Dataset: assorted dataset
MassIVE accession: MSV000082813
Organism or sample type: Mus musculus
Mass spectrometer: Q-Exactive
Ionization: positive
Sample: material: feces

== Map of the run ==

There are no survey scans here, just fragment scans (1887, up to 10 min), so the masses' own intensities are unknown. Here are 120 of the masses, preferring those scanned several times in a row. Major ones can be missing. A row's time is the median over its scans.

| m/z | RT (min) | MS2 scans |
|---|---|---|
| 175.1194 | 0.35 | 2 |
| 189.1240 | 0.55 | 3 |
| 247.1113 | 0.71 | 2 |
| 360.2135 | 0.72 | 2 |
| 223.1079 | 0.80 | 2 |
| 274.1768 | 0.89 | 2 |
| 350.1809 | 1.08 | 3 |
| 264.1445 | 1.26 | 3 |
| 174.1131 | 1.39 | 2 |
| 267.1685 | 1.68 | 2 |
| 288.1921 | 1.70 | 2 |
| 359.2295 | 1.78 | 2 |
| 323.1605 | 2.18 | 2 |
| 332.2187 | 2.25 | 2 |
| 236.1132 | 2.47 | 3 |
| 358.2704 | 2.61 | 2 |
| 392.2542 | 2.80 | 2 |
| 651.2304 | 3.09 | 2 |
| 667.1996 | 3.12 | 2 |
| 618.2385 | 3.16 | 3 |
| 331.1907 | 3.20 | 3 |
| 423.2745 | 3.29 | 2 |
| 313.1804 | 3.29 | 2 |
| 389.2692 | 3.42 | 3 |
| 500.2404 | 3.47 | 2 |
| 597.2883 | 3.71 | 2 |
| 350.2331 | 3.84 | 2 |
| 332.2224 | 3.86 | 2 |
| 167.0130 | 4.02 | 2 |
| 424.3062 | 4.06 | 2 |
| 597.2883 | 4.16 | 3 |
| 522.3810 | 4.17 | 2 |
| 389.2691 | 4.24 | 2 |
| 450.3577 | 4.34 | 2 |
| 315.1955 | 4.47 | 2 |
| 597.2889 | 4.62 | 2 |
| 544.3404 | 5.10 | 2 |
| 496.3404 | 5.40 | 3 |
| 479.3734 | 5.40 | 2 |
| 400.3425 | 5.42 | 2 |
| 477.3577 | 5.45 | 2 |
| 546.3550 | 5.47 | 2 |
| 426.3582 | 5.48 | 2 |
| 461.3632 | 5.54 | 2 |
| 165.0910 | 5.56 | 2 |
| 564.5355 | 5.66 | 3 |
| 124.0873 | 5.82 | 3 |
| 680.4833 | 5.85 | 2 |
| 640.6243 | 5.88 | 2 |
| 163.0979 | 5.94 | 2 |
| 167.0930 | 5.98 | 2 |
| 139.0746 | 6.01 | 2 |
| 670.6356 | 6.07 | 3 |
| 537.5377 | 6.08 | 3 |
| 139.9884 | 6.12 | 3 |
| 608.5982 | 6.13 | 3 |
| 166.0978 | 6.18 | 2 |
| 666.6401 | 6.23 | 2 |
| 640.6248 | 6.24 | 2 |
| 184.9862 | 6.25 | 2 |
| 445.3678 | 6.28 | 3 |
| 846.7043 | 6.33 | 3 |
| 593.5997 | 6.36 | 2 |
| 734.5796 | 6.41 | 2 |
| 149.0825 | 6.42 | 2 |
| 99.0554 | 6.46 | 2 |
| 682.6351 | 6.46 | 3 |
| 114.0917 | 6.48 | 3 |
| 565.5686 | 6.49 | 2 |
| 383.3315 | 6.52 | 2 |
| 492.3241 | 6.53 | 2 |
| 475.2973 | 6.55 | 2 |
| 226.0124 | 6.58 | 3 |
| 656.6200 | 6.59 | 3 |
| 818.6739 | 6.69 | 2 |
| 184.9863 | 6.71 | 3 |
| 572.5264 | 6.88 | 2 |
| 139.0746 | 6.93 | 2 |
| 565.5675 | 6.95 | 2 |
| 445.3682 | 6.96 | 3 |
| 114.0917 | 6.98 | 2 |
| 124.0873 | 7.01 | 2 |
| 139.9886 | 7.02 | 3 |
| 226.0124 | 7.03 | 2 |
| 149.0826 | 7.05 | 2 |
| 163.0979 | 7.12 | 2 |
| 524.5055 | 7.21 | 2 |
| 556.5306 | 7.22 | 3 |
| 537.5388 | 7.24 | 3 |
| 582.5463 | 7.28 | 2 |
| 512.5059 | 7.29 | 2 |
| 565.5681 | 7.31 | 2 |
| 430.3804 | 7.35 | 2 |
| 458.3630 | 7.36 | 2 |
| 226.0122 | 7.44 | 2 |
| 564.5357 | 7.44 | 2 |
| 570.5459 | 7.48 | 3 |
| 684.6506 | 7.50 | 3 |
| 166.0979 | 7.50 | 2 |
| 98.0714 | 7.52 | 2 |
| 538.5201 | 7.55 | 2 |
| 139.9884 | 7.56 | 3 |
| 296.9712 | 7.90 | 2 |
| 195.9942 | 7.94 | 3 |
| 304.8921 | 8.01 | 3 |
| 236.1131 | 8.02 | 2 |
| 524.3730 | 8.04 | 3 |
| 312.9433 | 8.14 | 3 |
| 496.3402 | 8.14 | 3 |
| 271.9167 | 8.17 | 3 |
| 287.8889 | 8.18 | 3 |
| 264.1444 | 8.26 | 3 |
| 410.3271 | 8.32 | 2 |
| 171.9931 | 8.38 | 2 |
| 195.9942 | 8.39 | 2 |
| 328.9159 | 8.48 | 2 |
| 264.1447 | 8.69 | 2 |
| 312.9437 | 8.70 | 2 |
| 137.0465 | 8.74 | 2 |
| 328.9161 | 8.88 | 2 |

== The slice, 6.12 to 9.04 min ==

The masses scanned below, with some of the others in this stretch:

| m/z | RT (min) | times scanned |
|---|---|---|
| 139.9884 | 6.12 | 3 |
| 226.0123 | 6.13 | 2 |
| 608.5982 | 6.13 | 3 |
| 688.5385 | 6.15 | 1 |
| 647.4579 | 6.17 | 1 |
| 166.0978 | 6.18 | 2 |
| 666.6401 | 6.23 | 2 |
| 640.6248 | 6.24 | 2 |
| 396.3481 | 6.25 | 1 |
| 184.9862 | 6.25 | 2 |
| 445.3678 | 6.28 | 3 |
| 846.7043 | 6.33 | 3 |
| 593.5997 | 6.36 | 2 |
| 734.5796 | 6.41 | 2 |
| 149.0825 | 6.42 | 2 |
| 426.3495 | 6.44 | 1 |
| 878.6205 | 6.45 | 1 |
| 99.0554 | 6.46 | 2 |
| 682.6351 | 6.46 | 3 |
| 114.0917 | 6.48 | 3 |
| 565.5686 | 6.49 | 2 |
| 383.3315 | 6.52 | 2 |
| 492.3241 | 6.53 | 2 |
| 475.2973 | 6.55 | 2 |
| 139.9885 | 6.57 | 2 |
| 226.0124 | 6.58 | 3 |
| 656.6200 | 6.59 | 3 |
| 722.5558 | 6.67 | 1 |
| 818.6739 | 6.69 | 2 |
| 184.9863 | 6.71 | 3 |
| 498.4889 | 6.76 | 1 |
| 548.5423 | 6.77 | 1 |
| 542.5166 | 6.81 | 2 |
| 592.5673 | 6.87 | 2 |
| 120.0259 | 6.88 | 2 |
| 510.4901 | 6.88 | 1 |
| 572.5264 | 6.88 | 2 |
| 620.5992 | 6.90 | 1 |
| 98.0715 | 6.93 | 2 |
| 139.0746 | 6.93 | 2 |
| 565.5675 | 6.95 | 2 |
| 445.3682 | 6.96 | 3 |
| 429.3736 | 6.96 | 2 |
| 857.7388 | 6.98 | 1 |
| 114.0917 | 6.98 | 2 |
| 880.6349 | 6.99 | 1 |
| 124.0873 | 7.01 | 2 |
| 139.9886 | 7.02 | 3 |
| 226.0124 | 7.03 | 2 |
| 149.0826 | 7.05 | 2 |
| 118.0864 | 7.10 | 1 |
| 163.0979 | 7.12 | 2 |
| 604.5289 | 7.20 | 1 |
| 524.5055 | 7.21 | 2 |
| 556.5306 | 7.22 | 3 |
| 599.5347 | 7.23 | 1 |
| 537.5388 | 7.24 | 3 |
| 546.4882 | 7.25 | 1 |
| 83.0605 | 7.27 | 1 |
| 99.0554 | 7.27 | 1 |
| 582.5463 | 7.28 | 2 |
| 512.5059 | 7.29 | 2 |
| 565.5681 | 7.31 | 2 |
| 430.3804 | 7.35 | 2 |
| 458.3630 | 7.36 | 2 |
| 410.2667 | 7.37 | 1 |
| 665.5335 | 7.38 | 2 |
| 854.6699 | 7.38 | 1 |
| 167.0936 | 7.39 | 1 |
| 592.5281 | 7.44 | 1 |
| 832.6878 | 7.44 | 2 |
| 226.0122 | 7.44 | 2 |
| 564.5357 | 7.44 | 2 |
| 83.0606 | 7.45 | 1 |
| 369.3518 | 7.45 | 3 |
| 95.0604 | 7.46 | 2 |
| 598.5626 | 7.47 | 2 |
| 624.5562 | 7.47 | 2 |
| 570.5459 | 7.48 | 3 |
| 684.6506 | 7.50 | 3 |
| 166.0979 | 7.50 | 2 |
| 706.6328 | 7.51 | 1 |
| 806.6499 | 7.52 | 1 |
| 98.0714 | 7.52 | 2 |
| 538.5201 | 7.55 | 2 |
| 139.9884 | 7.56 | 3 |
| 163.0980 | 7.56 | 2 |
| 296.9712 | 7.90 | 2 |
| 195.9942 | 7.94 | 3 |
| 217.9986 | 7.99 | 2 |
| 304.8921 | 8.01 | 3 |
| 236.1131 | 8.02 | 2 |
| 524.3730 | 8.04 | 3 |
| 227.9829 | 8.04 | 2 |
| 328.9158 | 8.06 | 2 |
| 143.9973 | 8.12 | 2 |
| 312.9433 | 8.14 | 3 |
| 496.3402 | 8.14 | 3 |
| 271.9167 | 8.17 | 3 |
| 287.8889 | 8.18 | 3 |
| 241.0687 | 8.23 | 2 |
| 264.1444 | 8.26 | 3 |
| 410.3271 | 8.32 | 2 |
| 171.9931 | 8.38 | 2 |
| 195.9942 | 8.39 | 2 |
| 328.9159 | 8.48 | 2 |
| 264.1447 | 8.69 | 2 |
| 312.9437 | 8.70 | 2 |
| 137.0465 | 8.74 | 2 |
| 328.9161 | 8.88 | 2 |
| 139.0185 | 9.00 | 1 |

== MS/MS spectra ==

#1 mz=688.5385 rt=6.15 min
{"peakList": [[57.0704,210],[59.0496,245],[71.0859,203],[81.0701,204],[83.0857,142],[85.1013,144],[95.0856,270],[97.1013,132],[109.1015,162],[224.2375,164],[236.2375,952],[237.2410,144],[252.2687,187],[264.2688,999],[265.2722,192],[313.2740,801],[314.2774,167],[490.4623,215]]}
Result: Probably HexCer 32:1;O3, C38H73NO9, as [M+H]+. (p = 0.71).
Peak formulas, by exact mass: m/z 490.4623 C32H60NO2+; m/z 313.2740 C19H37O3+; m/z 264.2688 C18H34N+; m/z 252.2687 C17H34N+; m/z 236.2375 C16H30N+; m/z 224.2375 C15H30N+; m/z 109.1015 C8H13+; m/z 97.1013 C7H13+; m/z 95.0856 C7H11+; m/z 85.1013 C6H13+; m/z 83.0857 C6H11+; m/z 81.0701 C6H9+; m/z 71.0859 C5H11+; m/z 59.0496 C3H7O+; m/z 57.0704 C4H9+

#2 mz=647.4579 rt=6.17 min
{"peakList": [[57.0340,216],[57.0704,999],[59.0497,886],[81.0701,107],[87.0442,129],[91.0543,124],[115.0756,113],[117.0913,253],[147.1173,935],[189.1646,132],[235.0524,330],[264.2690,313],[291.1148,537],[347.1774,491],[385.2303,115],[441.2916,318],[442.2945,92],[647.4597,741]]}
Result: Low-mass fragments fit 147.1173 C11H15+, 117.0913 C6H13O2+, 115.0756 C6H11O2+, 91.0543 C7H7+, 87.0442 C4H7O2+, 81.0701 C6H9+, 59.0497 C3H7O+, 57.0704 C4H9+, 57.0340 C3H5O+.

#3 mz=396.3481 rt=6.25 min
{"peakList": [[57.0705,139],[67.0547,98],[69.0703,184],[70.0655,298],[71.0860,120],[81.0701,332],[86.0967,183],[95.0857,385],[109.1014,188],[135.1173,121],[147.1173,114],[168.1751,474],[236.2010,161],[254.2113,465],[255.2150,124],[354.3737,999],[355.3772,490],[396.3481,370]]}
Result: Low-mass fragments fit 168.1751 C11H22N+, 147.1173 C11H15+, 135.1173 C10H15+, 109.1014 C8H13+, 95.0857 C7H11+, 86.0967 C5H12N+, 81.0701 C6H9+, 71.0860 C5H11+, 70.0655 C4H8N+, 69.0703 C5H9+, 67.0547 C5H7+, 57.0705 C4H9+. Often a marker: 86.0967 (leucine or isoleucine immonium), 70.0655 (proline immonium); isomers are possible.

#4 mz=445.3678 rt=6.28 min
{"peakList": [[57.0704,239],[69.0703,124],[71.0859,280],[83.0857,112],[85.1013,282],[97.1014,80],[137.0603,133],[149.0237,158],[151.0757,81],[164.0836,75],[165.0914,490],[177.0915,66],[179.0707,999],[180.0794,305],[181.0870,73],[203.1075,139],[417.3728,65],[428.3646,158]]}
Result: Likely formula C29H48O3 ([M+H]+, ion C29H49O3+). (p = 0.71). Class: Prenol lipids.
Candidates for C29H48O3 [M+H]+, with the chance of each: Cc1c(C)c2c(c(C=O)c1O)CCC(C)(CCCC(C)CCCC(C)CCCC(C)C)O2, p=0.05; Cc1c(C)c2c(c(C)c1O)C(=O)CC(C)(CCCC(C)CCCC(C)CCCC(C)C)O2, p=0.04; Cc1c(O)c(C=O)c(C)c2c1CCC(C)(CCCC(C)CCCC(C)CCCC(C)C)O2, p=0.04; not listed, p=0.87
Peak formulas, by exact mass: m/z 428.3646 C29H48O2+•; m/z 417.3728 C28H49O2+ loss of CO; m/z 203.1075 C13H15O2+; m/z 181.0870 C10H13O3+; m/z 180.0794 C10H12O3+•; m/z 179.0707 C10H11O3+; m/z 177.0915 C11H13O2+; m/z 165.0914 C10H13O2+; m/z 151.0757 C9H11O2+; m/z 149.0237 C8H5O3+; m/z 137.0603 C8H9O2+; m/z 97.1014 C7H13+; m/z 85.1013 C6H13+; m/z 83.0857 C6H11+; m/z 71.0859 C5H11+; m/z 69.0703 C5H9+; m/z 57.0704 C4H9+

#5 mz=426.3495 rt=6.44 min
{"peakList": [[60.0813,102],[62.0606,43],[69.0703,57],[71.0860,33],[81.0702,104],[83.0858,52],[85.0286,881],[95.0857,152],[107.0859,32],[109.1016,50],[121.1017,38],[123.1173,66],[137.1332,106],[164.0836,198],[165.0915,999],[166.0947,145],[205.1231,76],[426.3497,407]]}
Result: Formula candidates: C25H49NO2P+, score 0.16. Low-mass fragments fit 165.0915 C10H13O2+, 137.1332 C10H17+, 123.1173 C9H15+, 95.0857 C7H11+, 85.0286 C4H5O2+, 83.0858 C6H11+, 81.0702 C6H9+, 69.0703 C5H9+, 60.0813 C3H10N+. Often a marker: 85.0286 (the acylcarnitine marker); isomers are possible.

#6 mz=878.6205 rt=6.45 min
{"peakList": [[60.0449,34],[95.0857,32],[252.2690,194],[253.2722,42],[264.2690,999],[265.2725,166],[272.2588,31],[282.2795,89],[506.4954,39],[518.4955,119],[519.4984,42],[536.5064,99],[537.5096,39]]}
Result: A weak lead: Hex2Cer 34:1;O3, C46H87NO14, [M+H]+. (p = 0.72).
Peak formulas, by exact mass: m/z 536.5064 C34H66NO3+; m/z 518.4955 C34H64NO2+; m/z 282.2795 C18H36NO+; m/z 264.2690 C18H34N+; m/z 252.2690 C17H34N+

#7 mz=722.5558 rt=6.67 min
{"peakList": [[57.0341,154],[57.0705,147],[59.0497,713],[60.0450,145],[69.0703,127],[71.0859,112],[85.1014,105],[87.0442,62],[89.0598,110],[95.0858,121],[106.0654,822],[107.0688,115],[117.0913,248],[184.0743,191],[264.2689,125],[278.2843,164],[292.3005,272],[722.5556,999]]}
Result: Probably HexCer 34:1;O2, C40H77NO8, as [M+Na]+. Another ion of the same compound would help confirm this. (p = 0.71).
Peak formulas, by exact mass: m/z 722.5556 C40H77NNaO8+ (precursor); m/z 292.3005 C20H38N+; m/z 278.2843 C19H36N+; m/z 264.2689 C18H34N+; m/z 117.0913 C6H13O2+; m/z 106.0654 C7H8N+; m/z 95.0858 C7H11+; m/z 87.0442 C4H7O2+; m/z 85.1014 C6H13+; m/z 71.0859 C5H11+; m/z 69.0703 C5H9+; m/z 60.0450 C2H6NO+; m/z 59.0497 C3H7O+; m/z 57.0705 C4H9+; m/z 57.0341 C3H5O+

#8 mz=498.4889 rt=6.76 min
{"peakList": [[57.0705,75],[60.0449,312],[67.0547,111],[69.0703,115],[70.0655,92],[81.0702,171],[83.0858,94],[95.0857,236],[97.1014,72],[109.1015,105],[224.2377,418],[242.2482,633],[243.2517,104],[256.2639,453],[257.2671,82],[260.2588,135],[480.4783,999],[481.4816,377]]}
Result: Probably Cer 31:0;O2, C31H63NO3, as [M+H]+. (p = 0.77).
Peak formulas, by exact mass: m/z 480.4783 C31H62NO2+ loss of H2O; m/z 260.2588 C15H34NO2+; m/z 256.2639 C16H34NO+; m/z 242.2482 C15H32NO+; m/z 224.2377 C15H30N+; m/z 109.1015 C8H13+; m/z 97.1014 C7H13+; m/z 95.0857 C7H11+; m/z 83.0858 C6H11+; m/z 81.0702 C6H9+; m/z 70.0655 C4H8N+; m/z 69.0703 C5H9+; m/z 67.0547 C5H7+; m/z 60.0449 C2H6NO+; m/z 57.0705 C4H9+

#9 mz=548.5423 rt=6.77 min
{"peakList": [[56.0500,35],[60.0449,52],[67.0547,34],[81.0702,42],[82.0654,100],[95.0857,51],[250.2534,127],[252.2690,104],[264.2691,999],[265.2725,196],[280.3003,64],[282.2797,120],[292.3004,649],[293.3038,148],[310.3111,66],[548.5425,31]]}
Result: Level 3: Cer 36:1;O2 | C36H71NO3 | [M+H-H2O]+. Only the total of carbons and double bonds is known.
Peak formulas, by exact mass: m/z 548.5425 C36H70NO2+ (precursor); m/z 310.3111 C20H40NO+; m/z 292.3004 C20H38N+; m/z 282.2797 C18H36NO+; m/z 280.3003 C19H38N+; m/z 264.2691 C18H34N+; m/z 252.2690 C17H34N+; m/z 250.2534 C17H32N+; m/z 95.0857 C7H11+; m/z 82.0654 C5H8N+; m/z 81.0702 C6H9+; m/z 60.0449 C2H6NO+

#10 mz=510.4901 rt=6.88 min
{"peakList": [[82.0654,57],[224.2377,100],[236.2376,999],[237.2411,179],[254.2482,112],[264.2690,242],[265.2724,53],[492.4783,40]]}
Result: Probably Cer 32:1;O2, C32H63NO3, as [M+H]+. (p = 0.82).
Peak formulas, by exact mass: m/z 264.2690 C18H34N+; m/z 254.2482 C16H32NO+; m/z 236.2376 C16H30N+; m/z 224.2377 C15H30N+; m/z 82.0654 C5H8N+

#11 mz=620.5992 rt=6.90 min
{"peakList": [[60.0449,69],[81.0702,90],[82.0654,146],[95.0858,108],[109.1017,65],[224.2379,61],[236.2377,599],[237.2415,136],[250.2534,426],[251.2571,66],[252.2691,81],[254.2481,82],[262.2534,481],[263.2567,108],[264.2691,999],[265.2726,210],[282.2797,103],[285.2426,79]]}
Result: [M+H]+ of Cer 40:2;O2, C40H77NO3 (rule-based lipid annotation).
Peak formulas, by exact mass: m/z 285.2426 C17H33O3+; m/z 282.2797 C18H36NO+; m/z 264.2691 C18H34N+; m/z 262.2534 C18H32N+; m/z 254.2481 C16H32NO+; m/z 252.2691 C17H34N+; m/z 250.2534 C17H32N+; m/z 236.2377 C16H30N+; m/z 224.2379 C15H30N+; m/z 109.1017 C8H13+; m/z 95.0858 C7H11+; m/z 82.0654 C5H8N+; m/z 81.0702 C6H9+; m/z 60.0449 C2H6NO+

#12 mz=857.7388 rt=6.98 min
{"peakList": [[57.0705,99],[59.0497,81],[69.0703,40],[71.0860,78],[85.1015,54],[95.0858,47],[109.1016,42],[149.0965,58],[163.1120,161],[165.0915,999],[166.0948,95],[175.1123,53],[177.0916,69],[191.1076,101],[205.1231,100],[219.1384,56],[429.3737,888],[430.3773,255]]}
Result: Tentative composition C58H97O4+. Another ion of the same compound would help confirm this. (p = 0.79).
Peak formulas, by exact mass: m/z 429.3737 C29H49O2+; m/z 219.1384 C14H19O2+; m/z 205.1231 C13H17O2+; m/z 191.1076 C12H15O2+; m/z 177.0916 C11H13O2+; m/z 175.1123 C12H15O+; m/z 165.0915 C10H13O2+; m/z 163.1120 C11H15O+; m/z 149.0965 C10H13O+; m/z 109.1016 C8H13+; m/z 95.0858 C7H11+; m/z 85.1015 C6H13+; m/z 71.0860 C5H11+; m/z 69.0703 C5H9+; m/z 59.0497 C3H7O+; m/z 57.0705 C4H9+

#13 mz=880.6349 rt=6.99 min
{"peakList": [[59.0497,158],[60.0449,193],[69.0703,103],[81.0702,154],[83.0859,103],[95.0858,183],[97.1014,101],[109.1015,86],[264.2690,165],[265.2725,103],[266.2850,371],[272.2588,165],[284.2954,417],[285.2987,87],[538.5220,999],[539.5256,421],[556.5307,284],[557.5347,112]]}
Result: Precursor loses C12H20O10 to 556.5307. Low-mass fragments fit 109.1015 C8H13+, 97.1014 C7H13+, 95.0858 C7H11+, 83.0859 C6H11+, 81.0702 C6H9+, 69.0703 C5H9+, 60.0449 C2H6NO+, 59.0497 C3H7O+.

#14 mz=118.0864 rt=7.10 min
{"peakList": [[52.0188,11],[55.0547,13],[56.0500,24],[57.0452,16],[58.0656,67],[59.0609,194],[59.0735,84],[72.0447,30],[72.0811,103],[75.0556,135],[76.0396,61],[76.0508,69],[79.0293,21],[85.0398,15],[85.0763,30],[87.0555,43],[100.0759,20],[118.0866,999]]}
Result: The ion is C5H12NO2+.

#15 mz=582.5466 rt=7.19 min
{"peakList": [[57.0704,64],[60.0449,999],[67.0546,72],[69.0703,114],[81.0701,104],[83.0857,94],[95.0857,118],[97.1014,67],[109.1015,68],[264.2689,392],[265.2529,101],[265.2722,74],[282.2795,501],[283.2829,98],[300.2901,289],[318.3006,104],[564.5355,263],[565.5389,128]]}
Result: The ion is C36H72NO4+. (p = 1.00). Class: Sphingolipids.
Peak formulas, by exact mass: m/z 564.5355 C36H70NO3+ loss of H2O; m/z 318.3006 C18H40NO3+; m/z 300.2901 C18H38NO2+; m/z 282.2795 C18H36NO+; m/z 265.2529 C18H33O+; m/z 264.2689 C18H34N+; m/z 109.1015 C8H13+; m/z 97.1014 C7H13+; m/z 95.0857 C7H11+; m/z 83.0857 C6H11+; m/z 81.0701 C6H9+; m/z 69.0703 C5H9+; m/z 67.0546 C5H7+; m/z 60.0449 C2H6NO+; m/z 57.0704 C4H9+

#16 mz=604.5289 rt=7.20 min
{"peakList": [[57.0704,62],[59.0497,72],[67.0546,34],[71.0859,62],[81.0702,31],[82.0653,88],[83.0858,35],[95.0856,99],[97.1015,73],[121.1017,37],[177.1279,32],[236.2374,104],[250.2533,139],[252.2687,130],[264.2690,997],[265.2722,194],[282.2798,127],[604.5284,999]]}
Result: A weak lead: Cer 36:1;O3, C36H71NO4, [M+Na]+. Another ion of the same compound would help confirm this. (p = 0.58).
Peak formulas, by exact mass: m/z 604.5284 C36H71NNaO4+ (precursor); m/z 282.2798 C18H36NO+; m/z 264.2690 C18H34N+; m/z 252.2687 C17H34N+; m/z 250.2533 C17H32N+; m/z 236.2374 C16H30N+; m/z 97.1015 C7H13+; m/z 95.0856 C7H11+; m/z 82.0653 C5H8N+; m/z 71.0859 C5H11+; m/z 59.0497 C3H7O+; m/z 57.0704 C4H9+

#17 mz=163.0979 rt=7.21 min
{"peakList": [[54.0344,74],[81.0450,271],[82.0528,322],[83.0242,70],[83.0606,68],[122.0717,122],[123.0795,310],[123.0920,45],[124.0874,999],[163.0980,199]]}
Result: The ion is C8H11N4+. (p = 0.94).
Peak formulas, by exact mass: m/z 163.0980 C8H11N4+ (precursor); m/z 124.0874 C6H10N3+ loss of C2HN; m/z 123.0920 C7H11N2+ loss of CN2; m/z 123.0795 C6H9N3+•; m/z 122.0717 C6H8N3+ loss of C2H3N; m/z 83.0606 C4H7N2+ loss of C4H4N2; m/z 81.0450 C4H5N2+ loss of C4H6N2; m/z 54.0344 C3H4N+

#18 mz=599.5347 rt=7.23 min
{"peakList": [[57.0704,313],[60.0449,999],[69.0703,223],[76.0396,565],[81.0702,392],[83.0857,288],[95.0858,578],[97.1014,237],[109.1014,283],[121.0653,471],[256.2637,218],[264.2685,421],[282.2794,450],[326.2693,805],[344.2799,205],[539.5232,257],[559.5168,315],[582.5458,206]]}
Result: Likely formula C35H67NO5 ([M+NH4]+, ion C35H71N2O5+). (p = 0.88). Class: Carboxylic acids and derivatives.
Candidates for C35H67NO5 [M+NH4]+, with the chance of each: CC(C)CCCCCCCCCCCCC(=O)OC(CCCCCCCCCCCC(C)C)CC(=O)NCC(=O)O (in silico), p=0.11; 2-(9-hexadecanoyloxyheptadecanoylamino)acetic acid, CCCCCCCCCCCCCCCC(=O)OC(CCCCCCCC)CCCCCCCC(=O)NCC(=O)O, p=0.09; CCCCCCCCCCCCCCC(CC(=O)NCC(=O)O)OC(=O)CCCCCCCCCCCCC(C)C, p=0.03; not listed, p=0.77
Peak formulas, by exact mass: m/z 344.2799 C19H38NO4+; m/z 326.2693 C19H36NO3+; m/z 282.2794 C18H36NO+; m/z 264.2685 C18H34N+; m/z 256.2637 C16H34NO+; m/z 121.0653 C8H9O+; m/z 109.1014 C8H13+; m/z 97.1014 C7H13+; m/z 95.0858 C7H11+; m/z 83.0857 C6H11+; m/z 81.0702 C6H9+; m/z 76.0396 C2H6NO2+; m/z 69.0703 C5H9+; m/z 60.0449 C2H6NO+; m/z 57.0704 C4H9+

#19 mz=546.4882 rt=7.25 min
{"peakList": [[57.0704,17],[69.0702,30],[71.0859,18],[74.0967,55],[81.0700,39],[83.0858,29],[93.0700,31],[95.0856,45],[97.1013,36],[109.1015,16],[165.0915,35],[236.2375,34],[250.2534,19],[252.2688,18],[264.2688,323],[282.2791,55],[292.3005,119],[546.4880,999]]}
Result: Formula candidates: C35H64NO3+, score 0.88. Under C35H64NO3+: fragments: 292.3005 C20H38N+, 282.2791 C18H36NO+, 264.2688 C18H34N+, 252.2688 C17H34N+, 250.2534 C17H32N+, 236.2375 C16H30N+, 165.0915 C10H13O2+, 109.1015 C8H13+, 97.1013 C7H13+, 95.0856 C7H11+, 93.0700 C7H9+, 83.0858 C6H11+, 81.0700 C6H9+, 74.0967 C4H12N+, 71.0859 C5H11+, 69.0702 C5H9+, 57.0704 C4H9+.

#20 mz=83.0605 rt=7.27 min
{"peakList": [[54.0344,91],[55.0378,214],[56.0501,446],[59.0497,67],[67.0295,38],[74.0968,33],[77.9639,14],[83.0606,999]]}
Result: Likely formula C4H6N2 ([M+H]+, ion C4H7N2+). (p = 0.93).
Candidates for C4H6N2 [M+H]+, with the chance of each: Fomepizole, Cc1cn[nH]c1, p=0.43; 4-methylimidazole, Cc1cnc[nH]1, p=0.07; not listed, p=0.50
Peak formulas, by exact mass: m/z 83.0606 C4H7N2+ (precursor); m/z 67.0295 C3H3N2+ loss of CH4; m/z 56.0501 C3H6N+ loss of HCN; m/z 54.0344 C3H4N+ loss of CH3N

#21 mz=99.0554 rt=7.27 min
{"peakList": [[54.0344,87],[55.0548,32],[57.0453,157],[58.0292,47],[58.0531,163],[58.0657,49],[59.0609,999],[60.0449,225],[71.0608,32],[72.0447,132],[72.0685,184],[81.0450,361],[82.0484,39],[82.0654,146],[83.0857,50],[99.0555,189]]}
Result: The ion is C4H7N2O+. (p = 0.98).
Peak formulas, by exact mass: m/z 99.0555 C4H7N2O+ (precursor); m/z 81.0450 C4H5N2+ loss of H2O; m/z 72.0447 C3H6NO+ loss of HCN; m/z 60.0449 C2H6NO+ loss of C2HN; m/z 58.0292 C2H4NO+ loss of C2H3N; m/z 57.0453 C2H5N2+ loss of C2H2O; m/z 54.0344 C3H4N+ loss of CH3NO

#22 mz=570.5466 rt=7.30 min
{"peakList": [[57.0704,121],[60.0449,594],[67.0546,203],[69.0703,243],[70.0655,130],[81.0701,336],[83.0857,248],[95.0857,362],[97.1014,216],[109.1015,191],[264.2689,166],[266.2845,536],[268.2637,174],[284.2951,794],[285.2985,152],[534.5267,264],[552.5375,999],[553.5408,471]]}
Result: Likely formula C35H71NO4 ([M+H]+, ion C35H72NO4+). (p = 0.99).
Peak formulas, by exact mass: m/z 552.5375 C35H70NO3+ loss of H2O; m/z 534.5267 C35H68NO2+ loss of 2 H2O; m/z 284.2951 C18H38NO+; m/z 268.2637 C17H34NO+; m/z 266.2845 C18H36N+; m/z 264.2689 C18H34N+; m/z 109.1015 C8H13+; m/z 97.1014 C7H13+; m/z 95.0857 C7H11+; m/z 83.0857 C6H11+; m/z 81.0701 C6H9+; m/z 70.0655 C4H8N+; m/z 69.0703 C5H9+; m/z 67.0546 C5H7+; m/z 60.0449 C2H6NO+; m/z 57.0704 C4H9+

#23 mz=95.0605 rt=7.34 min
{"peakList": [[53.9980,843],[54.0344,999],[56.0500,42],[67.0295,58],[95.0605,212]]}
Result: The ion is C5H7N2+. (p = 1.00).
Peak formulas, by exact mass: m/z 95.0605 C5H7N2+ (precursor); m/z 67.0295 C3H3N2+ loss of C2H4; m/z 56.0500 C3H6N+ loss of C2HN; m/z 54.0344 C3H4N+ loss of C2H3N

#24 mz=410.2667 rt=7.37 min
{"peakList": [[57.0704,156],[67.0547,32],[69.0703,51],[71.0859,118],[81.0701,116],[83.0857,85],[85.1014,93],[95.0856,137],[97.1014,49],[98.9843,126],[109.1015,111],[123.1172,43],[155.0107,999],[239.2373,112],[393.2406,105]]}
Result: [M+NH4]+ of C19H37O6P; a weak lead is CPA(16:0/0:0), CCCCCCCCCCCCCCCC(=O)OCC1COP(=O)(O)O1 or something close to it. (p = 0.52). Class: Glycerophospholipids.
Candidates for C19H37O6P [M+NH4]+, with the chance of each: CPA(16:0/0:0), CCCCCCCCCCCCCCCC(=O)OCC1COP(=O)(O)O1, p=0.41; not listed, p=0.59
Peak formulas, by exact mass: m/z 393.2406 C19H38O6P+ loss of NH3; m/z 239.2373 C16H31O+; m/z 155.0107 C3H8O5P+; m/z 123.1172 C9H15+; m/z 109.1015 C8H13+; m/z 98.9843 H4O4P+; m/z 97.1014 C7H13+; m/z 95.0856 C7H11+; m/z 85.1014 C6H13+; m/z 83.0857 C6H11+; m/z 81.0701 C6H9+; m/z 71.0859 C5H11+; m/z 69.0703 C5H9+; m/z 57.0704 C4H9+

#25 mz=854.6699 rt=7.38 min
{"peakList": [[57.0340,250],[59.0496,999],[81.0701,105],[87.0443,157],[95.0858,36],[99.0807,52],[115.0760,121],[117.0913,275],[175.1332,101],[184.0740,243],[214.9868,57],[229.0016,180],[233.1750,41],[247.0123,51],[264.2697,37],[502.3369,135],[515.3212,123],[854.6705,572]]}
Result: Lipid HexCer 41:0;O4 (C47H93NO10, [M+Na]+); chains and positions are not fixed. Another ion of the same compound would help confirm this. (p = 0.91).
Peak formulas, by exact mass: m/z 854.6705 C47H93NNaO10+ (precursor); m/z 515.3212 C25H48NaO9+; m/z 233.1750 C12H25O4+; m/z 175.1332 C9H19O3+; m/z 117.0913 C6H13O2+; m/z 115.0760 C6H11O2+; m/z 99.0807 C6H11O+; m/z 87.0443 C4H7O2+; m/z 81.0701 C6H9+; m/z 59.0496 C3H7O+; m/z 57.0340 C3H5O+

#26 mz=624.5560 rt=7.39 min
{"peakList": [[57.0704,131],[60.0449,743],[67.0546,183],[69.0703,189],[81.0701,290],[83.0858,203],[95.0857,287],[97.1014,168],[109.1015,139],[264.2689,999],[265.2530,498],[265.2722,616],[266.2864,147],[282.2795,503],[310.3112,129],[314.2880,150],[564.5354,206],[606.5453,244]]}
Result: Likely formula C38H73NO5 ([M+H]+, ion C38H74NO5+). (p = 0.91).
Peak formulas, by exact mass: m/z 606.5453 C38H72NO4+ loss of H2O; m/z 564.5354 C36H70NO3+ loss of C2H4O2; m/z 310.3112 C20H40NO+; m/z 282.2795 C18H36NO+; m/z 265.2530 C18H33O+; m/z 264.2689 C18H34N+; m/z 109.1015 C8H13+; m/z 97.1014 C7H13+; m/z 95.0857 C7H11+; m/z 83.0858 C6H11+; m/z 81.0701 C6H9+; m/z 69.0703 C5H9+; m/z 67.0546 C5H7+; m/z 60.0449 C2H6NO+; m/z 57.0704 C4H9+

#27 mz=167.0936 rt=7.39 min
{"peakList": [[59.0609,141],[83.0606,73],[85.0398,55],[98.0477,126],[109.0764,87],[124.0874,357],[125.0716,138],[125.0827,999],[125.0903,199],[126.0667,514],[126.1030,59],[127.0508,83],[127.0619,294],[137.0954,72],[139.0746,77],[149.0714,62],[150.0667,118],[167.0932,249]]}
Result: The ion is C7H11N4O+. (p = 0.96).
Peak formulas, by exact mass: m/z 167.0932 C7H11N4O+ (precursor); m/z 150.0667 C7H8N3O+ loss of NH3; m/z 127.0619 C4H7N4O+ loss of C3H4; m/z 126.0667 C5H8N3O+ loss of C2H3N; m/z 125.0827 C5H9N4+ loss of C2H2O; m/z 125.0716 C6H9N2O+ loss of CH2N2; m/z 124.0874 C6H10N3+ loss of HNCO; m/z 109.0764 C6H9N2+ loss of CH2N2O; m/z 85.0398 C3H5N2O+ loss of C4H6N2; m/z 83.0606 C4H7N2+ loss of C3H4N2O; m/z 59.0609 C2H7N2+

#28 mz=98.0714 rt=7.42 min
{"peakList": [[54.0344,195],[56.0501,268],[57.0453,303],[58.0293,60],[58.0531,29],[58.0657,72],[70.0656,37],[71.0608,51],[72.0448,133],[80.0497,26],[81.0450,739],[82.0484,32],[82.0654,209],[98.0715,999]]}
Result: The ion is C4H8N3+. (p = 1.00).
Peak formulas, by exact mass: m/z 98.0715 C4H8N3+ (precursor); m/z 81.0450 C4H5N2+ loss of NH3; m/z 71.0608 C3H7N2+ loss of HCN; m/z 58.0657 C3H8N+ loss of CN2; m/z 57.0453 C2H5N2+ loss of C2H3N; m/z 56.0501 C3H6N+ loss of CH2N2; m/z 54.0344 C3H4N+ loss of CH4N2

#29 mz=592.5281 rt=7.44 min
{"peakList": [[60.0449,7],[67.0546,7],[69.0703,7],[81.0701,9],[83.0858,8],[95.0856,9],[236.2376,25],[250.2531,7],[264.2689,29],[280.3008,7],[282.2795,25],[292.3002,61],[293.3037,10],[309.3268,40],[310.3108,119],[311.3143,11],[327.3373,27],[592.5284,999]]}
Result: Elutes with scan 22, and the two masses fit one molecule, C35H71NO4, as [M+H]+ there and [M+Na]+ here. Probably Cer 35:0;O3, C35H71NO4, as [M+Na]+. Another ion of the same compound would help confirm this. (p = 0.89).
Peak formulas, by exact mass: m/z 592.5284 C35H71NNaO4+ (precursor); m/z 310.3108 C20H40NO+; m/z 292.3002 C20H38N+; m/z 282.2795 C18H36NO+; m/z 280.3008 C19H38N+; m/z 264.2689 C18H34N+; m/z 250.2531 C17H32N+; m/z 236.2376 C16H30N+; m/z 95.0856 C7H11+; m/z 83.0858 C6H11+; m/z 81.0701 C6H9+; m/z 69.0703 C5H9+; m/z 67.0546 C5H7+; m/z 60.0449 C2H6NO+

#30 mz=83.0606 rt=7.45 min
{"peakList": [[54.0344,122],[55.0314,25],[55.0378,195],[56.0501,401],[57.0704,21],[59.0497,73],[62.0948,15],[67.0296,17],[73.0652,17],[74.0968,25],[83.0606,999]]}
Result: Likely formula C4H6N2 ([M+H]+, ion C4H7N2+). (p = 0.95).
Candidates for C4H6N2 [M+H]+, with the chance of each: 1-Methylimidazole, Cn1ccnc1, p=0.36; 4-methylimidazole, Cc1cnc[nH]1, p=0.07; not listed, p=0.57
Peak formulas, by exact mass: m/z 83.0606 C4H7N2+ (precursor); m/z 67.0296 C3H3N2+ loss of CH4; m/z 56.0501 C3H6N+ loss of HCN; m/z 54.0344 C3H4N+ loss of CH3N

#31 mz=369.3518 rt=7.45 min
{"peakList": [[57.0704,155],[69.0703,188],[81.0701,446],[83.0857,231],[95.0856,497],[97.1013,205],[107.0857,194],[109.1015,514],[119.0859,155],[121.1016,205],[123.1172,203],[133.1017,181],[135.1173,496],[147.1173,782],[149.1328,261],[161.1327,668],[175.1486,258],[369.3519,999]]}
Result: The ion is C27H45+. (p = 1.00). Class: Steroids and steroid derivatives.
Peak formulas, by exact mass: m/z 369.3519 C27H45+ (precursor); m/z 175.1486 C13H19+; m/z 161.1327 C12H17+; m/z 149.1328 C11H17+; m/z 147.1173 C11H15+; m/z 135.1173 C10H15+; m/z 133.1017 C10H13+; m/z 123.1172 C9H15+; m/z 121.1016 C9H13+; m/z 119.0859 C9H11+; m/z 109.1015 C8H13+; m/z 107.0857 C8H11+; m/z 97.1013 C7H13+; m/z 95.0856 C7H11+; m/z 83.0857 C6H11+; m/z 81.0701 C6H9+; m/z 69.0703 C5H9+; m/z 57.0704 C4H9+

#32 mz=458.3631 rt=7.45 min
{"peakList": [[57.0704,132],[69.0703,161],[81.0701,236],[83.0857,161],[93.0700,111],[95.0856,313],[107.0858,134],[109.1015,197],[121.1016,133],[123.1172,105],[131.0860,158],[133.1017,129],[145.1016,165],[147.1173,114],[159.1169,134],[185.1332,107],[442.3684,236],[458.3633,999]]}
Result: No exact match. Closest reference: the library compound, CC(C)CCCC(C)C1CCC2C3CC=C4CC(NC(CO)C(=O)O)CCC4(C)C3CCC12C ([M+H]+ 474.3942), shifted by -16.0313 (-CH4). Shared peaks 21, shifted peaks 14. So [M+H]+ of C29H47NO3. Treat the relationship as a lead only.
Peak formulas, by exact mass: m/z 458.3633 C29H48NO3+ (precursor); m/z 185.1332 C14H17+; m/z 159.1169 C12H15+; m/z 147.1173 C11H15+; m/z 145.1016 C11H13+; m/z 133.1017 C10H13+; m/z 131.0860 C10H11+; m/z 123.1172 C9H15+; m/z 121.1016 C9H13+; m/z 109.1015 C8H13+; m/z 107.0858 C8H11+; m/z 95.0856 C7H11+; m/z 93.0700 C7H9+; m/z 83.0857 C6H11+; m/z 81.0701 C6H9+; m/z 69.0703 C5H9+

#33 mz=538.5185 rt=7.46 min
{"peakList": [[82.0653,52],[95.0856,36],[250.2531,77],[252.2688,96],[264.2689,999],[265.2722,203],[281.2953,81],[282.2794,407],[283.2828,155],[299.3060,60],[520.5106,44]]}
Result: Lipid: Cer 18:1;O2/16:0 (C34H67NO3, [M+H]+). Double-bond positions are not determined.
Peak formulas, by exact mass: m/z 520.5106 C34H66NO2+ loss of H2O; m/z 282.2794 C18H36NO+; m/z 264.2689 C18H34N+; m/z 252.2688 C17H34N+; m/z 250.2531 C17H32N+; m/z 82.0653 C5H8N+

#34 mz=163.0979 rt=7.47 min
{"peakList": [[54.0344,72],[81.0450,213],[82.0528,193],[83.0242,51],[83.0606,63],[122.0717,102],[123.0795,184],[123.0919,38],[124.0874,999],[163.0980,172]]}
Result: The ion is C8H11N4+. (p = 0.94).
Peak formulas, by exact mass: m/z 163.0980 C8H11N4+ (precursor); m/z 124.0874 C6H10N3+ loss of C2HN; m/z 123.0795 C6H9N3+•; m/z 122.0717 C6H8N3+ loss of C2H3N; m/z 83.0606 C4H7N2+ loss of C4H4N2; m/z 81.0450 C4H5N2+ loss of C4H6N2; m/z 54.0344 C3H4N+

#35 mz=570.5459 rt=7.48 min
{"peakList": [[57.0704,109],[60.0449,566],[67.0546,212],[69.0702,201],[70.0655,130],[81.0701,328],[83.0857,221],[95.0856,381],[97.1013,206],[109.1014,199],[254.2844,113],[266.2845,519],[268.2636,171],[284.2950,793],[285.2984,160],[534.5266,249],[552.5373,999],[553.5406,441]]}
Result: Comes out with scan 29, and the two masses fit one molecule, C35H71NO4, as [M+Na]+ there and [M+H]+ here. So this ion is probably C35H72NO4+.
Peak formulas, by exact mass: m/z 552.5373 C35H70NO3+ loss of H2O; m/z 534.5266 C35H68NO2+ loss of 2 H2O; m/z 284.2950 C18H38NO+; m/z 268.2636 C17H34NO+; m/z 266.2845 C18H36N+; m/z 254.2844 C17H36N+; m/z 109.1014 C8H13+; m/z 97.1013 C7H13+; m/z 95.0856 C7H11+; m/z 83.0857 C6H11+; m/z 81.0701 C6H9+; m/z 70.0655 C4H8N+; m/z 69.0702 C5H9+; m/z 67.0546 C5H7+; m/z 60.0449 C2H6NO+; m/z 57.0704 C4H9+

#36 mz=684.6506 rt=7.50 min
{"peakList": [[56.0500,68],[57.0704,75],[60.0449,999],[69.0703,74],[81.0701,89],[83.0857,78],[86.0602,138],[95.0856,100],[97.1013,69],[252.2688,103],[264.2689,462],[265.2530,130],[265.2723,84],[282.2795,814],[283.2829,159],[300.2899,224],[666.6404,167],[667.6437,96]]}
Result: Likely formula C42H85NO5 ([M+H]+, ion C42H86NO5+). (p = 0.99). Class: Sphingolipids.
Peak formulas, by exact mass: m/z 666.6404 C42H84NO4+ loss of H2O; m/z 300.2899 C18H38NO2+; m/z 282.2795 C18H36NO+; m/z 265.2530 C18H33O+; m/z 264.2689 C18H34N+; m/z 252.2688 C17H34N+; m/z 97.1013 C7H13+; m/z 95.0856 C7H11+; m/z 86.0602 C4H8NO+; m/z 83.0857 C6H11+; m/z 81.0701 C6H9+; m/z 69.0703 C5H9+; m/z 60.0449 C2H6NO+; m/z 57.0704 C4H9+; m/z 56.0500 C3H6N+

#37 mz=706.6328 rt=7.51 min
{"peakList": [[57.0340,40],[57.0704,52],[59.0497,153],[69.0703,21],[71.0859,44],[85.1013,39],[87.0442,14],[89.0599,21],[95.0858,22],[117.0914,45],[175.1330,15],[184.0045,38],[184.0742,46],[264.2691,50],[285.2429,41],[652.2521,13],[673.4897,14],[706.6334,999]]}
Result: Comes out with scan 36, and the two masses fit one molecule, C42H85NO5, as [M+H]+ there and [M+Na]+ here. From this scan alone: Formula candidates: C44H84NO5+, score 0.22. Low-mass fragments fit 117.0914 C6H13O2+, 95.0858 C7H11+, 89.0599 C4H9O2+, 87.0442 C4H7O2+, 85.1013 C6H13+, 71.0859 C5H11+, 69.0703 C5H9+, 59.0497 C3H7O+, 57.0704 C4H9+, 57.0340 C3H5O+.

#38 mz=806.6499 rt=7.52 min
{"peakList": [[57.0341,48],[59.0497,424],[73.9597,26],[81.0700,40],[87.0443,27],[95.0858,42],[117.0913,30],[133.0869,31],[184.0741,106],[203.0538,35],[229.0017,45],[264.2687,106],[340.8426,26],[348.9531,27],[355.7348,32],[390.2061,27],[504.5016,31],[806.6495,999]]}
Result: Probably HexCer 40:1;O2, C46H89NO8, as [M+Na]+. Another ion of the same compound would help confirm this. (p = 0.84).
Peak formulas, by exact mass: m/z 806.6495 C46H89NNaO8+ (precursor); m/z 264.2687 C18H34N+; m/z 203.0538 C6H12NaO6+; m/z 117.0913 C6H13O2+; m/z 95.0858 C7H11+; m/z 87.0443 C4H7O2+; m/z 81.0700 C6H9+; m/z 59.0497 C3H7O+; m/z 57.0341 C3H5O+

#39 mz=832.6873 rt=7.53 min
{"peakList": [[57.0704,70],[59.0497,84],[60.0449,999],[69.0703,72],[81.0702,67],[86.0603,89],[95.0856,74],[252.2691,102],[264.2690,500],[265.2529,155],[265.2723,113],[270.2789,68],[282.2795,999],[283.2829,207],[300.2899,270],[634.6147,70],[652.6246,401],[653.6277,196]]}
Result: Comes out with scan 25, and the two masses fit one molecule, C47H93NO10, as [M+Na]+ there and [M+H]+ here. The ion is then C47H94NO10+.
Peak formulas, by exact mass: m/z 652.6246 C41H82NO4+; m/z 634.6147 C41H80NO3+; m/z 300.2899 C18H38NO2+; m/z 282.2795 C18H36NO+; m/z 270.2789 C17H36NO+; m/z 265.2529 C18H33O+; m/z 264.2690 C18H34N+; m/z 252.2691 C17H34N+; m/z 95.0856 C7H11+; m/z 86.0603 C4H8NO+; m/z 81.0702 C6H9+; m/z 69.0703 C5H9+; m/z 60.0449 C2H6NO+; m/z 59.0497 C3H7O+; m/z 57.0704 C4H9+

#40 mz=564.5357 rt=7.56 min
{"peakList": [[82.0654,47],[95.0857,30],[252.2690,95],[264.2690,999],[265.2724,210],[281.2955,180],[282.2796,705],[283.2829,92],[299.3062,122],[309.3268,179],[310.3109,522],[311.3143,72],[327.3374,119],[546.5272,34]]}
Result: Cer 18:1;O2/18:1, C36H69NO3, [M+H]+; ceramide by its class-specific fragments.
Peak formulas, by exact mass: m/z 310.3109 C20H40NO+; m/z 282.2796 C18H36NO+; m/z 264.2690 C18H34N+; m/z 252.2690 C17H34N+; m/z 82.0654 C5H8N+

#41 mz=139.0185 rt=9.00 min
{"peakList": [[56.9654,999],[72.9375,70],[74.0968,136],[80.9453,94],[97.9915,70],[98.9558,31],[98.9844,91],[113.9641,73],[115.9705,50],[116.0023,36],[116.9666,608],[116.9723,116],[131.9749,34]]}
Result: Likely inorganic or metal-containing ion. (p = 0.80)

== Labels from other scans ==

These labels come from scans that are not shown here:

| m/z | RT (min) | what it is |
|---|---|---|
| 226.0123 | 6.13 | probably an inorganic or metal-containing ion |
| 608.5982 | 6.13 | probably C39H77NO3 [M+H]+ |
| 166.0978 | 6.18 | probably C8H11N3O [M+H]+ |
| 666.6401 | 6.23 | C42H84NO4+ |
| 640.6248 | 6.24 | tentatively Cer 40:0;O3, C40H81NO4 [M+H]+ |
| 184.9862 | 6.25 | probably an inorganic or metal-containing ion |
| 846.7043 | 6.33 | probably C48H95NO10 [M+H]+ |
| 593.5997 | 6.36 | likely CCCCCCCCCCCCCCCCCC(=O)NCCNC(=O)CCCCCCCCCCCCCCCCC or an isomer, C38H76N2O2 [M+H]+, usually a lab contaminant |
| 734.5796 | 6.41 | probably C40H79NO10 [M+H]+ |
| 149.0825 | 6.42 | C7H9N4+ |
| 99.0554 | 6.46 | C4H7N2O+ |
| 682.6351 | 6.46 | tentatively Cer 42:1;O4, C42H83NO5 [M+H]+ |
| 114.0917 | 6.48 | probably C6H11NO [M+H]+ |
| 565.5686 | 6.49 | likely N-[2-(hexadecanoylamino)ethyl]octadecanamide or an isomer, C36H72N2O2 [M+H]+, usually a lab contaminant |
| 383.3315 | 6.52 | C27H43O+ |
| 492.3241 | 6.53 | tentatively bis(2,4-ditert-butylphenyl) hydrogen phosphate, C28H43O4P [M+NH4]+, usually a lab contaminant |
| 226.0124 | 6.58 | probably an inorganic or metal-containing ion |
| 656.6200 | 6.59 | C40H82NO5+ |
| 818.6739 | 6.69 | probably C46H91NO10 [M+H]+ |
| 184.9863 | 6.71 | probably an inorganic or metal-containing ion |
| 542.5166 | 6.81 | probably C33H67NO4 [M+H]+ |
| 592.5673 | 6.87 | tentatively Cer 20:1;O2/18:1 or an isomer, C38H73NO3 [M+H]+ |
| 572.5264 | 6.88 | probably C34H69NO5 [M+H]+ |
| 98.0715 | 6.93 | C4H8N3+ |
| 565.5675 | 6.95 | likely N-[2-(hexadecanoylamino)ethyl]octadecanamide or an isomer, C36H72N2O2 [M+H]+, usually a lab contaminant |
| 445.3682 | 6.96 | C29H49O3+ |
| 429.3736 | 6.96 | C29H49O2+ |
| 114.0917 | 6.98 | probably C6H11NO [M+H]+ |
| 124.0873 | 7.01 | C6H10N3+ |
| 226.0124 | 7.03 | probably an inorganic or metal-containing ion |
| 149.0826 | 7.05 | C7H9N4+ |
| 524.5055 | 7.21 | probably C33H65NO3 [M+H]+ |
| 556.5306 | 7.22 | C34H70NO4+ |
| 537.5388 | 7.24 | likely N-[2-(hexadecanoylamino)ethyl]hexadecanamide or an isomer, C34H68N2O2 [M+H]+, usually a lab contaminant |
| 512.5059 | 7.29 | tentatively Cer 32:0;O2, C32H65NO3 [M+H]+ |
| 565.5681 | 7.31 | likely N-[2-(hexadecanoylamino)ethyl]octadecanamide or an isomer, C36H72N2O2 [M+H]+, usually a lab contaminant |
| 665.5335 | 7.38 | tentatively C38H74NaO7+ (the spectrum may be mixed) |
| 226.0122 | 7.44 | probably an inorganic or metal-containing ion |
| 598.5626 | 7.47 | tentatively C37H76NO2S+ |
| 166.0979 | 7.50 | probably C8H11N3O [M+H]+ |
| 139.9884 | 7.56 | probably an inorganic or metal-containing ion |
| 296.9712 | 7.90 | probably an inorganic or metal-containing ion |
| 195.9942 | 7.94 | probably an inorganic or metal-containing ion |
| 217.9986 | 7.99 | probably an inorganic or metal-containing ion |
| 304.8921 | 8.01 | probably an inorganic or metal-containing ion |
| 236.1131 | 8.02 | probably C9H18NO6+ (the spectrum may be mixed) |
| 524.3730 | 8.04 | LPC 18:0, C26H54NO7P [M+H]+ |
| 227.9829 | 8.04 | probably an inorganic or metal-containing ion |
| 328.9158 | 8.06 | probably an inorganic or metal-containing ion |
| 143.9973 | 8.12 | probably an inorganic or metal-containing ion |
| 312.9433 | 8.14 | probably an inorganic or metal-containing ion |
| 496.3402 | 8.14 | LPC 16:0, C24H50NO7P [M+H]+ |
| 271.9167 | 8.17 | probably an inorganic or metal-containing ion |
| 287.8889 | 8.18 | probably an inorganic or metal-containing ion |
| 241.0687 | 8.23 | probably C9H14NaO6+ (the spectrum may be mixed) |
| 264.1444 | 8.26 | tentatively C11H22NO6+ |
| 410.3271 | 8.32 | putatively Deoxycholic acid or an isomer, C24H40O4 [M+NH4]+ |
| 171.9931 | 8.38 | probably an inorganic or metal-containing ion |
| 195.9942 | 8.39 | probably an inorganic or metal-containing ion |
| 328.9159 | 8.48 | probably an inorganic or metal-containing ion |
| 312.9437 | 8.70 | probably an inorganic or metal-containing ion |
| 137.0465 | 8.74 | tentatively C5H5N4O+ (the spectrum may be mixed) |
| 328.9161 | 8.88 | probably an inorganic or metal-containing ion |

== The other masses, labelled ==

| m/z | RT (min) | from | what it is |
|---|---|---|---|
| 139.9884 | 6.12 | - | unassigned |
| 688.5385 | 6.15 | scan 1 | likely HexCer 32:1;O3, C38H73NO9 [M+H]+ |
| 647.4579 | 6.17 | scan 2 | unassigned |
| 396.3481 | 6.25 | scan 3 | unassigned |
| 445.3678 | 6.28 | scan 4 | probably C29H48O3 [M+H]+ |
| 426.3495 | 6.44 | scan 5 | unassigned |
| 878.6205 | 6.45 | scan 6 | tentatively Hex2Cer 34:1;O3, C46H87NO14 [M+H]+ |
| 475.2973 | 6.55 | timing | probably [M+H]+ of the molecule that gives 492.3241 (C28H43O4P), usually a lab contaminant |
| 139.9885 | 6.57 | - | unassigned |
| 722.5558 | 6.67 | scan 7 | likely HexCer 34:1;O2, C40H77NO8 [M+Na]+ |
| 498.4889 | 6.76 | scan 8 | likely Cer 31:0;O2, C31H63NO3 [M+H]+ |
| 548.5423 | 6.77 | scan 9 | Cer 36:1;O2, C36H71NO3 [M+H-H2O]+ |
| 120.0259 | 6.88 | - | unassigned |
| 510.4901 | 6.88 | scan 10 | likely Cer 32:1;O2, C32H63NO3 [M+H]+ |
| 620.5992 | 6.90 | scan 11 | Cer 40:2;O2, C40H77NO3 [M+H]+ |
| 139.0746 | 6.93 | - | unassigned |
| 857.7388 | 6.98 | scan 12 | tentatively C58H97O4+ |
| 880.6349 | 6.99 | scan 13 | unassigned |
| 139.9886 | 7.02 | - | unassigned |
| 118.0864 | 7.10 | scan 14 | probably C5H12NO2+ |
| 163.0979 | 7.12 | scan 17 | C8H11N4+ |
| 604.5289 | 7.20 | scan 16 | tentatively Cer 36:1;O3, C36H71NO4 [M+Na]+ |
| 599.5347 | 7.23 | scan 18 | probably C35H67NO5 [M+NH4]+ |
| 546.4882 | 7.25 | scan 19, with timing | probably [M+Na]+ of the molecule that gives 524.5055 (C33H65NO3) |
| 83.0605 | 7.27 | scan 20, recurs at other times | probably C4H6N2 [M+H]+ (perhaps background, or a peak's tail) |
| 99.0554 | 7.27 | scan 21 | C4H7N2O+ |
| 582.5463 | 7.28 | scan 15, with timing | probably [M+H]+ of the molecule that gives 604.5289 (tentatively Cer 36:1;O3) |
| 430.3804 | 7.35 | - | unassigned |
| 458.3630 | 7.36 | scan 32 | probably C29H47NO3 [M+H]+ |
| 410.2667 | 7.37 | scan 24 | tentatively CPA(16:0/0:0) or an isomer, C19H37O6P [M+NH4]+ |
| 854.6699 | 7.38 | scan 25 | likely HexCer 41:0;O4, C47H93NO10 [M+Na]+ |
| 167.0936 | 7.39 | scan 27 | C7H11N4O+ |
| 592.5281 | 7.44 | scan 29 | likely Cer 35:0;O3, C35H71NO4 [M+Na]+ |
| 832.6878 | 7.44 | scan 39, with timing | probably [M+H]+ of the molecule that gives 854.6699 (likely HexCer 41:0;O4) |
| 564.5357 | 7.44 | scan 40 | Cer 18:1;O2/18:1, C36H69NO3 [M+H]+ |
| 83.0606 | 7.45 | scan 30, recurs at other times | probably C4H6N2 [M+H]+ (perhaps background, or a peak's tail) |
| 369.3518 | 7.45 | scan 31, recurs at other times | C27H45+ (perhaps background, or a peak's tail) |
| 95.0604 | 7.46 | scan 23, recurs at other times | C5H7N2+ (perhaps background, or a peak's tail) |
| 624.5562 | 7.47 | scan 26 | probably C38H73NO5 [M+H]+ |
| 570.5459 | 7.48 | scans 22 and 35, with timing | probably [M+H]+ of the molecule that gives 592.5281 (likely Cer 35:0;O3) |
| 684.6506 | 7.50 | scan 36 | probably C42H85NO5 [M+H]+ |
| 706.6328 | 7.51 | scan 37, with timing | probably [M+Na]+ of the molecule that gives 684.6506 (C42H85NO5) |
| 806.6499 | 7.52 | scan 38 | likely HexCer 40:1;O2, C46H89NO8 [M+Na]+ |
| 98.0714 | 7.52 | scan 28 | C4H8N3+ |
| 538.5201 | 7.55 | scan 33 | Cer 18:1;O2/16:0, C34H67NO3 [M+H]+ |
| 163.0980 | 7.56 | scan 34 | C8H11N4+ |
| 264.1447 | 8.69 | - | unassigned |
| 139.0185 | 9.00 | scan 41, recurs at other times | probably an inorganic or metal-containing ion (perhaps background, or a peak's tail) |

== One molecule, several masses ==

- At 6.53 min, 2 masses probably come from one molecule, tentatively bis(2,4-ditert-butylphenyl) hydrogen phosphate (C28H43O4P), usually a lab contaminant: 492.3241 [M+NH4]+ and 475.2973 [M+H]+.
- At 7.20 min, 2 masses probably come from one molecule, tentatively Cer 36:1;O3 (C36H71NO4): 604.5289 [M+Na]+ and 582.5463 [M+H]+.
- At 7.21 min, 2 masses probably come from one molecule, C33H65NO3: 524.5055 [M+H]+ and 546.4882 [M+Na]+.
- At 7.38 min, 2 masses probably come from one molecule, likely HexCer 41:0;O4 (C47H93NO10): 854.6699 [M+Na]+ and 832.6878 [M+H]+.
- At 7.44 min, 2 masses probably come from one molecule, likely Cer 35:0;O3 (C35H71NO4): 592.5281 [M+Na]+ and 570.5459 [M+H]+.
- At 7.50 min, 2 masses probably come from one molecule, C42H85NO5: 684.6506 [M+H]+ and 706.6328 [M+Na]+.